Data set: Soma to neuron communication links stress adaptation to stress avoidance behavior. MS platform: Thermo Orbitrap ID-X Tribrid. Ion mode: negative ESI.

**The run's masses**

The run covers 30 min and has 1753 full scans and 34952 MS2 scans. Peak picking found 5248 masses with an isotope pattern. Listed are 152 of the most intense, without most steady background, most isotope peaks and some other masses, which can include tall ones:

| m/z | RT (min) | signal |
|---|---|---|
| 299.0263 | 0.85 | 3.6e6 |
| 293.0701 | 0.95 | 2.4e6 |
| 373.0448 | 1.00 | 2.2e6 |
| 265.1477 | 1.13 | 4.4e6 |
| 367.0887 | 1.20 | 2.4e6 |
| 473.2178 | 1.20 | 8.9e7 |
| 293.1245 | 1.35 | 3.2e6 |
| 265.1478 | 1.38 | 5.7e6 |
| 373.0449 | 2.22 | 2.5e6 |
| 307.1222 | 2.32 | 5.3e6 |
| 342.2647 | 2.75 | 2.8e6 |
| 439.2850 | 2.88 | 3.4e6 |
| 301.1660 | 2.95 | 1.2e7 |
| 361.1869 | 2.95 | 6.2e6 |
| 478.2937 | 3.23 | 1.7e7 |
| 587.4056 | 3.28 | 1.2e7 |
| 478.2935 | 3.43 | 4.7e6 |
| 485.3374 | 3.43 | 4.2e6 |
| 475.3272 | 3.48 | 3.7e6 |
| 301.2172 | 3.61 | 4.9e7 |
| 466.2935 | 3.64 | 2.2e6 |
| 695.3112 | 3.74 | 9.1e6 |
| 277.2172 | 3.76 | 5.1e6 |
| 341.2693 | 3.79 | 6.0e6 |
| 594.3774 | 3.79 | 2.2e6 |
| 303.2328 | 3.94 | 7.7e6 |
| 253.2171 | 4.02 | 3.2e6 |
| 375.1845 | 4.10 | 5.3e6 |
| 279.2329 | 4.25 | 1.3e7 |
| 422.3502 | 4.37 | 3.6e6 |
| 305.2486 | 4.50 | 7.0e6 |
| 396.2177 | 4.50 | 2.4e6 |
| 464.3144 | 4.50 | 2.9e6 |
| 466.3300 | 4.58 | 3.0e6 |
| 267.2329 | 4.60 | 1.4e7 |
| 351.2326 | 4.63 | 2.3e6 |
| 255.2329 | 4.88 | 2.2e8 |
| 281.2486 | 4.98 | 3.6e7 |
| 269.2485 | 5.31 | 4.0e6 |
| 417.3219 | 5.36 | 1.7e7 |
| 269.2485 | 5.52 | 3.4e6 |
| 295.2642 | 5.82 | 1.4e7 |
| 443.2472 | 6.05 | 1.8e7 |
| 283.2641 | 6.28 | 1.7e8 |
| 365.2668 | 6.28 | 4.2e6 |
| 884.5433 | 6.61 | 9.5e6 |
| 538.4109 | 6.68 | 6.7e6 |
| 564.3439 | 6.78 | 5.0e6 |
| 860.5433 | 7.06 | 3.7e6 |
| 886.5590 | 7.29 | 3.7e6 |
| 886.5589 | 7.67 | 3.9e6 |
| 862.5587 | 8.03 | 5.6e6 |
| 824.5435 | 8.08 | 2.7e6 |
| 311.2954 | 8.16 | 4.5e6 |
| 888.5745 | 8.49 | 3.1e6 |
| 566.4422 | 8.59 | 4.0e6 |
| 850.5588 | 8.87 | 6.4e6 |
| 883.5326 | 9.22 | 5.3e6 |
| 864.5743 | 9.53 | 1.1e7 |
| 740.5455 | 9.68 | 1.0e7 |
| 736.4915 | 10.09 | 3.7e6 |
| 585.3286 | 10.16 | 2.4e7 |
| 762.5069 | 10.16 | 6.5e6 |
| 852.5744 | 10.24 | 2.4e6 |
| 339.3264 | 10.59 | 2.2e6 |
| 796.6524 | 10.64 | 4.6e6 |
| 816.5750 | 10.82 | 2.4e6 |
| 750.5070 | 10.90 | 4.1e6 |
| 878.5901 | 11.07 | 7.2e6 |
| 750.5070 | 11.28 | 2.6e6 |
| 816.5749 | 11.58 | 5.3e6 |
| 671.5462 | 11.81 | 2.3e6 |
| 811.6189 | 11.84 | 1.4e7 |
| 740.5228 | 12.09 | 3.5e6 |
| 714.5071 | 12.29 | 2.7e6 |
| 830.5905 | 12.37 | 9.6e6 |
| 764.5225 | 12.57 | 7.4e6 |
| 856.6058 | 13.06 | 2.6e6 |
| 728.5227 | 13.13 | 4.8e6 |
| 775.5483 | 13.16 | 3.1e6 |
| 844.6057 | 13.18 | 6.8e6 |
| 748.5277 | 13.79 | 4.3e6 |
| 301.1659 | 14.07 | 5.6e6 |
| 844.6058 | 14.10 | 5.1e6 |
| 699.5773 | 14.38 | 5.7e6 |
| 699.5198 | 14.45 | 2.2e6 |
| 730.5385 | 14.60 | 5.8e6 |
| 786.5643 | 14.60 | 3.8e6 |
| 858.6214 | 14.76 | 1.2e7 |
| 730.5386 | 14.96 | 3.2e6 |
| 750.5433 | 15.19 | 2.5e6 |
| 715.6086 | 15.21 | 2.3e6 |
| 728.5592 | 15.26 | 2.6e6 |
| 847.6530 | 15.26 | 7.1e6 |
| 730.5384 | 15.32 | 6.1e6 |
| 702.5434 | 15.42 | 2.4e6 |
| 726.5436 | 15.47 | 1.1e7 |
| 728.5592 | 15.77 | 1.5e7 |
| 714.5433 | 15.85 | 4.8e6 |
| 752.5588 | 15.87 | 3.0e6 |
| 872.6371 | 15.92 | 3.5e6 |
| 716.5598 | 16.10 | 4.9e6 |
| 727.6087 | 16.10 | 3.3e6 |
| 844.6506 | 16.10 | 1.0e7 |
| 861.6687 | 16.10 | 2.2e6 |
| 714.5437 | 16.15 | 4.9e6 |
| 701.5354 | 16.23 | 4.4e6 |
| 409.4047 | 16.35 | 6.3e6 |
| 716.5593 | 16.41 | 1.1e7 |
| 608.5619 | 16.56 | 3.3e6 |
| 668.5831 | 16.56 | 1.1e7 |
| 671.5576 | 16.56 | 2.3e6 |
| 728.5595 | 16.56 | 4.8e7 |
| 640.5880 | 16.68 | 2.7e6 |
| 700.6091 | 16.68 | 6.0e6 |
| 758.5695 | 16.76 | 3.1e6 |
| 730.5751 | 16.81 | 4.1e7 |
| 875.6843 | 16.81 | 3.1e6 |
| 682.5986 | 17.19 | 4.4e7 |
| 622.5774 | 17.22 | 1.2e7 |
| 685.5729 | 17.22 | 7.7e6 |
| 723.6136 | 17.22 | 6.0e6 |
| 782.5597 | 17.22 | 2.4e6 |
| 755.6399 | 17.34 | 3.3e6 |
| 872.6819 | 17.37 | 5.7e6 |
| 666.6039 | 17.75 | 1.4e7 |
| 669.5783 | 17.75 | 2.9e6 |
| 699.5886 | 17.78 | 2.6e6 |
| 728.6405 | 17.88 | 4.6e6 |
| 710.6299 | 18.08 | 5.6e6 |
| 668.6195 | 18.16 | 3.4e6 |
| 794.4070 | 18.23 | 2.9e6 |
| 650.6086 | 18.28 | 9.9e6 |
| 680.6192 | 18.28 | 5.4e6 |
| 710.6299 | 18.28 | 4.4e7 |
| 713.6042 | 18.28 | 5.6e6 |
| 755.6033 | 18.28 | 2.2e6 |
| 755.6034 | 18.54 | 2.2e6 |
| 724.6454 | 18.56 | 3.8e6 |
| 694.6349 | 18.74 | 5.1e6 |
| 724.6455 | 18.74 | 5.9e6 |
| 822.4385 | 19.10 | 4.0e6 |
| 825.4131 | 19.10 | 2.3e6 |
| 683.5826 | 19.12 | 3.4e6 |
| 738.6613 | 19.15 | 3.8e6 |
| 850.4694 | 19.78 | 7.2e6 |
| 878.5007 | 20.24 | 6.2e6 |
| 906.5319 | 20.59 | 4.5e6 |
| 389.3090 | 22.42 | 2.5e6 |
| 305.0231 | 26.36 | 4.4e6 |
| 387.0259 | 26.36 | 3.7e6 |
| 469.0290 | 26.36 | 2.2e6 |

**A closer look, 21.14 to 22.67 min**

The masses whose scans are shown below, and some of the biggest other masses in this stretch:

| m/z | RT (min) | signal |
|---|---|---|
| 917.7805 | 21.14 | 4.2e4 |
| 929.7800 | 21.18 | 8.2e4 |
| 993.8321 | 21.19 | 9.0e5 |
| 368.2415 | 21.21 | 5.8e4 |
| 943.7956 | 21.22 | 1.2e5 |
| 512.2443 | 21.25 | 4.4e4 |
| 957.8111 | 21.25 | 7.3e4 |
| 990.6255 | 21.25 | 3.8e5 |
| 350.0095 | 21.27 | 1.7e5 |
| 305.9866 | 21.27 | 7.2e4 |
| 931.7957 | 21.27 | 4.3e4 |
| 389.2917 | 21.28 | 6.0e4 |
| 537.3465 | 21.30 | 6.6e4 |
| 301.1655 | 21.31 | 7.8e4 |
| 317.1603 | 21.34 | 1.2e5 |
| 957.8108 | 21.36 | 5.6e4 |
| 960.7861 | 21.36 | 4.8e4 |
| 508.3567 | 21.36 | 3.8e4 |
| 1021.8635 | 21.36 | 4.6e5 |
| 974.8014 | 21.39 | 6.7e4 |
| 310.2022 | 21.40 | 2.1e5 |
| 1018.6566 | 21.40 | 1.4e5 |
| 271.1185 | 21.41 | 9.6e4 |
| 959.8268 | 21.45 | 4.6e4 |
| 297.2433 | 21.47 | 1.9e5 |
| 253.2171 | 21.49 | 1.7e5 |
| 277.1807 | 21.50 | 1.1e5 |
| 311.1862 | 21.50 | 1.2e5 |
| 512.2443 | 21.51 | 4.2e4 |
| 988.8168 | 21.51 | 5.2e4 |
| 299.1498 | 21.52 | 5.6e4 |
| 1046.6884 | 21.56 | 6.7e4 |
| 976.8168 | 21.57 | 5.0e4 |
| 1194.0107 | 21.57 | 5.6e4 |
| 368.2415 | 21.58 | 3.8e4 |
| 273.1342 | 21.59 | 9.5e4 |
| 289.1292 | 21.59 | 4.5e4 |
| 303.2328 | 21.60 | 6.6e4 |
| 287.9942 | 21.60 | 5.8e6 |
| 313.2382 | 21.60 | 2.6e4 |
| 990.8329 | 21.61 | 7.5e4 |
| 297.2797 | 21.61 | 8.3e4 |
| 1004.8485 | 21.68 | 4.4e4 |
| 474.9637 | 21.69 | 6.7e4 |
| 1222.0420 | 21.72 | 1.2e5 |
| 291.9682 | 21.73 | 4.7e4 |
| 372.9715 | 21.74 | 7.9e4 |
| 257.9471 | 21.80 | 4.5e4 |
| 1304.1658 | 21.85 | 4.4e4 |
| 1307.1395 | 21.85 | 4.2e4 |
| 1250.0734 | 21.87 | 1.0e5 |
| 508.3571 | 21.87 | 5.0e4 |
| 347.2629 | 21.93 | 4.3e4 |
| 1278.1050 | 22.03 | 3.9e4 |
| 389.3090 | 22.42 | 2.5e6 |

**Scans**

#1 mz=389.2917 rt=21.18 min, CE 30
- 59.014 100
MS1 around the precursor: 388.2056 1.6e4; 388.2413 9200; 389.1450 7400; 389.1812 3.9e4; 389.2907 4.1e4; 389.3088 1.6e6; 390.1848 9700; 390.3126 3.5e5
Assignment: Ion formula probably C21H41O6-. This scan alone may not settle the call. The spectrum may be mixed.
Peak assignments: 59.014 C2H3O2-

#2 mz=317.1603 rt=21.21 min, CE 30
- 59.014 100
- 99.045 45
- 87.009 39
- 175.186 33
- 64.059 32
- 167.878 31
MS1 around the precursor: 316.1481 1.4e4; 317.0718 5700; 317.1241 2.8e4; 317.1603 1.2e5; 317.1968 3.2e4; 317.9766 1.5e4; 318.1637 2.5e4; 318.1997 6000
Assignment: Composition C15H25O7-; not identified further.
Peak assignments: 59.014 C2H3O2-; 87.009 C3H3O3-; 99.045 C5H7O2-

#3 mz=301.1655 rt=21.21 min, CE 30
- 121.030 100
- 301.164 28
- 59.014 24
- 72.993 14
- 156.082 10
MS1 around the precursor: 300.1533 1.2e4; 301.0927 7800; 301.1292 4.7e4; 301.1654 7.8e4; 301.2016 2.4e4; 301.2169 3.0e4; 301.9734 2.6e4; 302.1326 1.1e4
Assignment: Composition C15H25O6-; not identified further.
Peak assignments: 59.014 C2H3O2-; 72.993 C2HO3-; 121.030 C7H5O2-; 301.164 precursor

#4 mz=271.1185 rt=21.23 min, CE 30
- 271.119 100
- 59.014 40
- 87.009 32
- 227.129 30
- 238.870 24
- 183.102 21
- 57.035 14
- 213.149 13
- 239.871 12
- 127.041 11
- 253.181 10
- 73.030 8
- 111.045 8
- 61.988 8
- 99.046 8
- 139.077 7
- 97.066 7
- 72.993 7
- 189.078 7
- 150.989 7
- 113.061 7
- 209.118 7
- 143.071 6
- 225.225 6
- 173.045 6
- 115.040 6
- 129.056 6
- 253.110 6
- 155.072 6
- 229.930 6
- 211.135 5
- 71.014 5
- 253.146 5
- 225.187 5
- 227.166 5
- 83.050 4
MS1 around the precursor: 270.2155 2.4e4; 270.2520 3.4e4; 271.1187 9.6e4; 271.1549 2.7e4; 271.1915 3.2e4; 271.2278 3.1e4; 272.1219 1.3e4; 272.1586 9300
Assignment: Composition C13H19O6-; not identified further.
Peak assignments: 57.035 C3H5O-; 59.014 C2H3O2-; 71.014 C3H3O2-; 72.993 C2HO3-; 73.030 C3H5O2-; 83.050 C5H7O-; 87.009 C3H3O3-; 97.066 C6H9O-; 99.046 C5H7O2-; 111.045 C6H7O2-; 113.061 C6H9O2-; 115.040 C5H7O3-; 127.041 C6H7O3-; 129.056 C6H9O3-; 139.077 C8H11O2-; 143.071 C7H11O3-; 155.072 C8H11O3-; 173.045 C7H9O5- (C6H10O lost); 183.102 C10H15O3- (C3H4O3 lost); 209.118 C12H17O3- (CH2O3 lost); 227.129 C12H19O4- (CO2 lost); 271.119 precursor

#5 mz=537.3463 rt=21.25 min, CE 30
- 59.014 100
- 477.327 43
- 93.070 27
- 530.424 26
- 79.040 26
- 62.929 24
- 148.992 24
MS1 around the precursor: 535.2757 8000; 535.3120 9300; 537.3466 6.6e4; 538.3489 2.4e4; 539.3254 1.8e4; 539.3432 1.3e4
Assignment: Losses from the precursor: C2H4O2 to 477.327. Candidate ion formulas, none certain: C27H55O6P2- 0.28. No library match.

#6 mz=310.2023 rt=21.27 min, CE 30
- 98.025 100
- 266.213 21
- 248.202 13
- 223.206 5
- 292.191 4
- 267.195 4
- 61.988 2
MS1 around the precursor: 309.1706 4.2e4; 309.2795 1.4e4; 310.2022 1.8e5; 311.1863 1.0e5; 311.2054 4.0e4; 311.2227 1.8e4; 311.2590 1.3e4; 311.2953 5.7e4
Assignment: Likely formula C17H29NO4 ([M-H]-, ion C17H28NO4-).
Peak assignments: 98.025 C4H4NO2-; 223.206 C15H27O- (C2HNO3 lost); 248.202 C16H26NO- (CH2O3 lost); 266.213 C16H28NO2- (CO2 lost)

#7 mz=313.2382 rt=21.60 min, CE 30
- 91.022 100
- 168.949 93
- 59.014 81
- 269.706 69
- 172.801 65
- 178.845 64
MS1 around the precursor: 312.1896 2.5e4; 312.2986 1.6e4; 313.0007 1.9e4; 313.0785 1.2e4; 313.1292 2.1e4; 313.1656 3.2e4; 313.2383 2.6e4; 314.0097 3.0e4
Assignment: Ion formula probably C18H33O4-. Another ion of the same compound would help confirm this. Much of the strong signal is not assigned to this ion. The spectrum may be mixed.

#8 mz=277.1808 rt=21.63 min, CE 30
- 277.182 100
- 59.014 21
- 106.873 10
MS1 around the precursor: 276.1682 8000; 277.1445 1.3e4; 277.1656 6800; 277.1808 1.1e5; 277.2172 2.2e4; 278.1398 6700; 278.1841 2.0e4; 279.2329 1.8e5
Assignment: Composition C17H25O3-; not identified further. This scan alone may not settle the call.
Peak assignments: 59.014 C2H3O2-; 277.182 precursor

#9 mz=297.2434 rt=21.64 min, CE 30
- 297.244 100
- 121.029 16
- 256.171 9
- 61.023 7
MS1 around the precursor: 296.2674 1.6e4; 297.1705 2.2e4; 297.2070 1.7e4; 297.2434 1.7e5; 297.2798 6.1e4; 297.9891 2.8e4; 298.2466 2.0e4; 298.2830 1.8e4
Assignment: Composition C18H33O3-; not identified further. This scan alone may not settle the call. The spectrum may be mixed.

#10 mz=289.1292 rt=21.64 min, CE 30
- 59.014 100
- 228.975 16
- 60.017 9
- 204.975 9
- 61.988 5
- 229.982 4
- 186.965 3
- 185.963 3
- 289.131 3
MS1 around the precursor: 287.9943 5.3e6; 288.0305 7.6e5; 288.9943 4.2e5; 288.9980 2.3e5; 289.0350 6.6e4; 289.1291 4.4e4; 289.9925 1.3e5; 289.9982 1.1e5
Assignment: Ion formula probably C13H21O7-. Another ion of the same compound would help confirm this. The spectrum may be mixed.
Peak assignments: 59.014 C2H3O2-; 289.131 precursor

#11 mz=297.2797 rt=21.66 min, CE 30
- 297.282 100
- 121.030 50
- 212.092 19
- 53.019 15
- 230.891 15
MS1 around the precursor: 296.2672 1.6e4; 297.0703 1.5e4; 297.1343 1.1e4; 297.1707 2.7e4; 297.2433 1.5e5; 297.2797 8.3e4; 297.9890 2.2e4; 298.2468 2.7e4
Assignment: Ion formula probably C19H37O2-. The spectrum may be mixed.

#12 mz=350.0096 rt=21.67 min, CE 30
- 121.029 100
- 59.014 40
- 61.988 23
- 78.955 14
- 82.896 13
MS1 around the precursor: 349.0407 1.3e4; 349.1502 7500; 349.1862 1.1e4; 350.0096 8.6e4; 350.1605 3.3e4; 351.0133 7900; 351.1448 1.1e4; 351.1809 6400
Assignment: Candidate ion formulas, none certain: C16H7F3NO3S- 0.15; C13H10N3O5P2- 0.11. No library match.

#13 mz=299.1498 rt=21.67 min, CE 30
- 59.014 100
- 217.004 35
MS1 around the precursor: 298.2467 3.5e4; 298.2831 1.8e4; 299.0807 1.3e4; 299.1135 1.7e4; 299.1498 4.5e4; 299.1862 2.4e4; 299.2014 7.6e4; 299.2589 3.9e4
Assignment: Ion formula probably C15H23O6-. This scan alone may not settle the call. The spectrum may be mixed.
Peak assignments: 59.014 C2H3O2-

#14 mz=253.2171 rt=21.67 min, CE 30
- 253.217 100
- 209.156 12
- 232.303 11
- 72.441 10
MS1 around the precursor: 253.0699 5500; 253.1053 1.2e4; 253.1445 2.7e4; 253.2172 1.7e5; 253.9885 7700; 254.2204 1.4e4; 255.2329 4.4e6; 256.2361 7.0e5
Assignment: Composition C16H29O2-; not identified further. This scan alone may not settle the call.

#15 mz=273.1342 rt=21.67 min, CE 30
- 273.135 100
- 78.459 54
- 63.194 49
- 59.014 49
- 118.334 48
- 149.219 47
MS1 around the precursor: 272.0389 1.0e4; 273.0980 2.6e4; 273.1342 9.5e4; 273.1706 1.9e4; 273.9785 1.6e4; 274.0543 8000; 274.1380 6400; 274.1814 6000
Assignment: Ion formula probably C13H21O6-. This scan alone may not settle the call. Much of the strong signal is not assigned to this ion.

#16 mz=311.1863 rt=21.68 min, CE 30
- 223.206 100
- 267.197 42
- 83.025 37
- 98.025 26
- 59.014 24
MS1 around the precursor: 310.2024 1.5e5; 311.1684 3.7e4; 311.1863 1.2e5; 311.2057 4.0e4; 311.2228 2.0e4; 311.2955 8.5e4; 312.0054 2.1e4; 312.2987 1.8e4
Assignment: Likely formula C17H28O5 ([M-H]-, ion C17H27O5-). This scan alone may not settle the call. The spectrum may be mixed.
Peak assignments: 59.014 C2H3O2-; 223.206 C15H27O- (C2O4 lost); 267.197 C16H27O3- (CO2 lost)
Structure candidates for C17H28O5 [M-H]-, most likely first: COC(C)(C)CCCC(C)CC=C(C(=O)O)C(C)=CC(=O)O (0.42); 5-oxo-2-(1-oxododecan-2-yl)oxolane-2-carboxylic acid, CCCCCCCCCCC(C=O)C1(C(=O)O)CCC(=O)O1 (0.07); other (0.51)

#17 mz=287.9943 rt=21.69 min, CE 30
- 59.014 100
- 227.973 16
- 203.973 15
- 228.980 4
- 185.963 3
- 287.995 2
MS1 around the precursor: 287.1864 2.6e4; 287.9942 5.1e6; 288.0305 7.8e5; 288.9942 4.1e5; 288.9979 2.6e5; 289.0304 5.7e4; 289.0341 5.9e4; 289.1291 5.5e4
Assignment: Losses from the precursor: C2H4O2 to 227.973. Candidate ion formulas, none certain: C8H8N3O5P2- 0.51; C6H11NO8PS- 0.21. The first would be C8H9N3O5P2 as [M-H]-. If C8H8N3O5P2-: fragment formulas: 227.973 C6H4N3O3P2-, 203.973 C4H4N3O3P2-, 59.014 C2H3O2-. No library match.

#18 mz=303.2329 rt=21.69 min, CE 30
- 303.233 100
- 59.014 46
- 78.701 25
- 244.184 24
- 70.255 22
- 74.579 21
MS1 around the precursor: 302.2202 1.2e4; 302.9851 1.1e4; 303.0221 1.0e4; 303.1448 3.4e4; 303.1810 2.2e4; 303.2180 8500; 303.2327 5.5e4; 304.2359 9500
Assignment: Composition C20H31O2-; not identified further. This scan alone may not settle the call. The spectrum may be mixed.
Peak assignments: 59.014 C2H3O2-; 244.184 C17H24O-•; 303.233 precursor

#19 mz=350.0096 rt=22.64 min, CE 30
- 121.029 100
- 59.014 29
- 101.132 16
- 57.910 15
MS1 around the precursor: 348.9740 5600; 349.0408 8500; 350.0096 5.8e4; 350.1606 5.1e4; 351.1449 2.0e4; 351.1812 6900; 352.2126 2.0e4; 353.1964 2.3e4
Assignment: Composition C13H10N3O5P2-; not identified further. This scan alone may not settle the call.
Peak assignments: 59.014 C2H3O2-; 121.029 C7H5O2-

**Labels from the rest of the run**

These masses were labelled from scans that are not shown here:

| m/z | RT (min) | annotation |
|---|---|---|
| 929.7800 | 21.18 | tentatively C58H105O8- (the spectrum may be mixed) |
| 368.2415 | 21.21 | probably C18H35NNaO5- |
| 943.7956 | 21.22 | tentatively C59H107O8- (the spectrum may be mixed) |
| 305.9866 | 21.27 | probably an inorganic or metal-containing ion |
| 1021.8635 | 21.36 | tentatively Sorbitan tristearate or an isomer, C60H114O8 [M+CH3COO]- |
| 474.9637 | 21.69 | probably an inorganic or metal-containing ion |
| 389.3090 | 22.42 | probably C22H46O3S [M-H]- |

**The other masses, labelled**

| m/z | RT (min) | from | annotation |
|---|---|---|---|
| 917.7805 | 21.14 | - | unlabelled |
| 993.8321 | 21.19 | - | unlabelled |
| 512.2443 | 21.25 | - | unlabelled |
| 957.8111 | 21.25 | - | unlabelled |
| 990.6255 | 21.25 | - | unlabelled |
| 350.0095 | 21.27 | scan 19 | probably C13H10N3O5P2- |
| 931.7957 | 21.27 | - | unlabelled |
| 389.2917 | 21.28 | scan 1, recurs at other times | tentatively C21H41O6- (the spectrum may be mixed) (perhaps background, or a peak's tail) |
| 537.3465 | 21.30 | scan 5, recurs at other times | unlabelled (perhaps background, or a peak's tail) |
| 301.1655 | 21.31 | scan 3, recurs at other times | C15H25O6- (perhaps background, or a peak's tail) |
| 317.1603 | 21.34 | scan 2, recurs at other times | C15H25O7- (perhaps background, or a peak's tail) |
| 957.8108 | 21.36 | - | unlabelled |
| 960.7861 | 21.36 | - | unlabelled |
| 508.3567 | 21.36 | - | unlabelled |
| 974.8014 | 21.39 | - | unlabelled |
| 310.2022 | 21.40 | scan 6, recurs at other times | probably C17H29NO4 [M-H]- (perhaps background, or a peak's tail) |
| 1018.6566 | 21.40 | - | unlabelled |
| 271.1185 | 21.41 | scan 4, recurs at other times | C13H19O6- (perhaps background, or a peak's tail) |
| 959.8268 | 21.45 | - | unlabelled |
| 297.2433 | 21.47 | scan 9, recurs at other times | probably C18H33O3- (the spectrum may be mixed) (perhaps background, or a peak's tail) |
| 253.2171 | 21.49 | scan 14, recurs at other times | probably C16H29O2- (perhaps background, or a peak's tail) |
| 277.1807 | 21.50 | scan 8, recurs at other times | probably C17H25O3- (perhaps background, or a peak's tail) |
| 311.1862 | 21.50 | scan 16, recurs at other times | probably C17H28O5 [M-H]- (the spectrum may be mixed) (perhaps background, or a peak's tail) |
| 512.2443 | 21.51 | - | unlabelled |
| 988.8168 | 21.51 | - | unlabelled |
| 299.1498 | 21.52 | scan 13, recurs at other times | tentatively C15H23O6- (the spectrum may be mixed) (perhaps background, or a peak's tail) |
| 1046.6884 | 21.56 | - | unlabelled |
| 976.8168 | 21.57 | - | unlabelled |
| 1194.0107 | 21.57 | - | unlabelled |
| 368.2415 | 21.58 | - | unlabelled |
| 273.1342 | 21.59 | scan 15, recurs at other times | tentatively C13H21O6- (the spectrum may be mixed) (perhaps background, or a peak's tail) |
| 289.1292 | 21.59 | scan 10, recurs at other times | tentatively C13H21O7- (the spectrum may be mixed) (perhaps background, or a peak's tail) |
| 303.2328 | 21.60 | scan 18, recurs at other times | probably C20H31O2- (the spectrum may be mixed) (perhaps background, or a peak's tail) |
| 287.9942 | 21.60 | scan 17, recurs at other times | unlabelled (perhaps background, or a peak's tail) |
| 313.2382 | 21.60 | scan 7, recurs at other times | tentatively C18H33O4- (the spectrum may be mixed) (perhaps background, or a peak's tail) |
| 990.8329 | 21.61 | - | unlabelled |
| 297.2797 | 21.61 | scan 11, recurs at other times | tentatively C19H37O2- (the spectrum may be mixed) (perhaps background, or a peak's tail) |
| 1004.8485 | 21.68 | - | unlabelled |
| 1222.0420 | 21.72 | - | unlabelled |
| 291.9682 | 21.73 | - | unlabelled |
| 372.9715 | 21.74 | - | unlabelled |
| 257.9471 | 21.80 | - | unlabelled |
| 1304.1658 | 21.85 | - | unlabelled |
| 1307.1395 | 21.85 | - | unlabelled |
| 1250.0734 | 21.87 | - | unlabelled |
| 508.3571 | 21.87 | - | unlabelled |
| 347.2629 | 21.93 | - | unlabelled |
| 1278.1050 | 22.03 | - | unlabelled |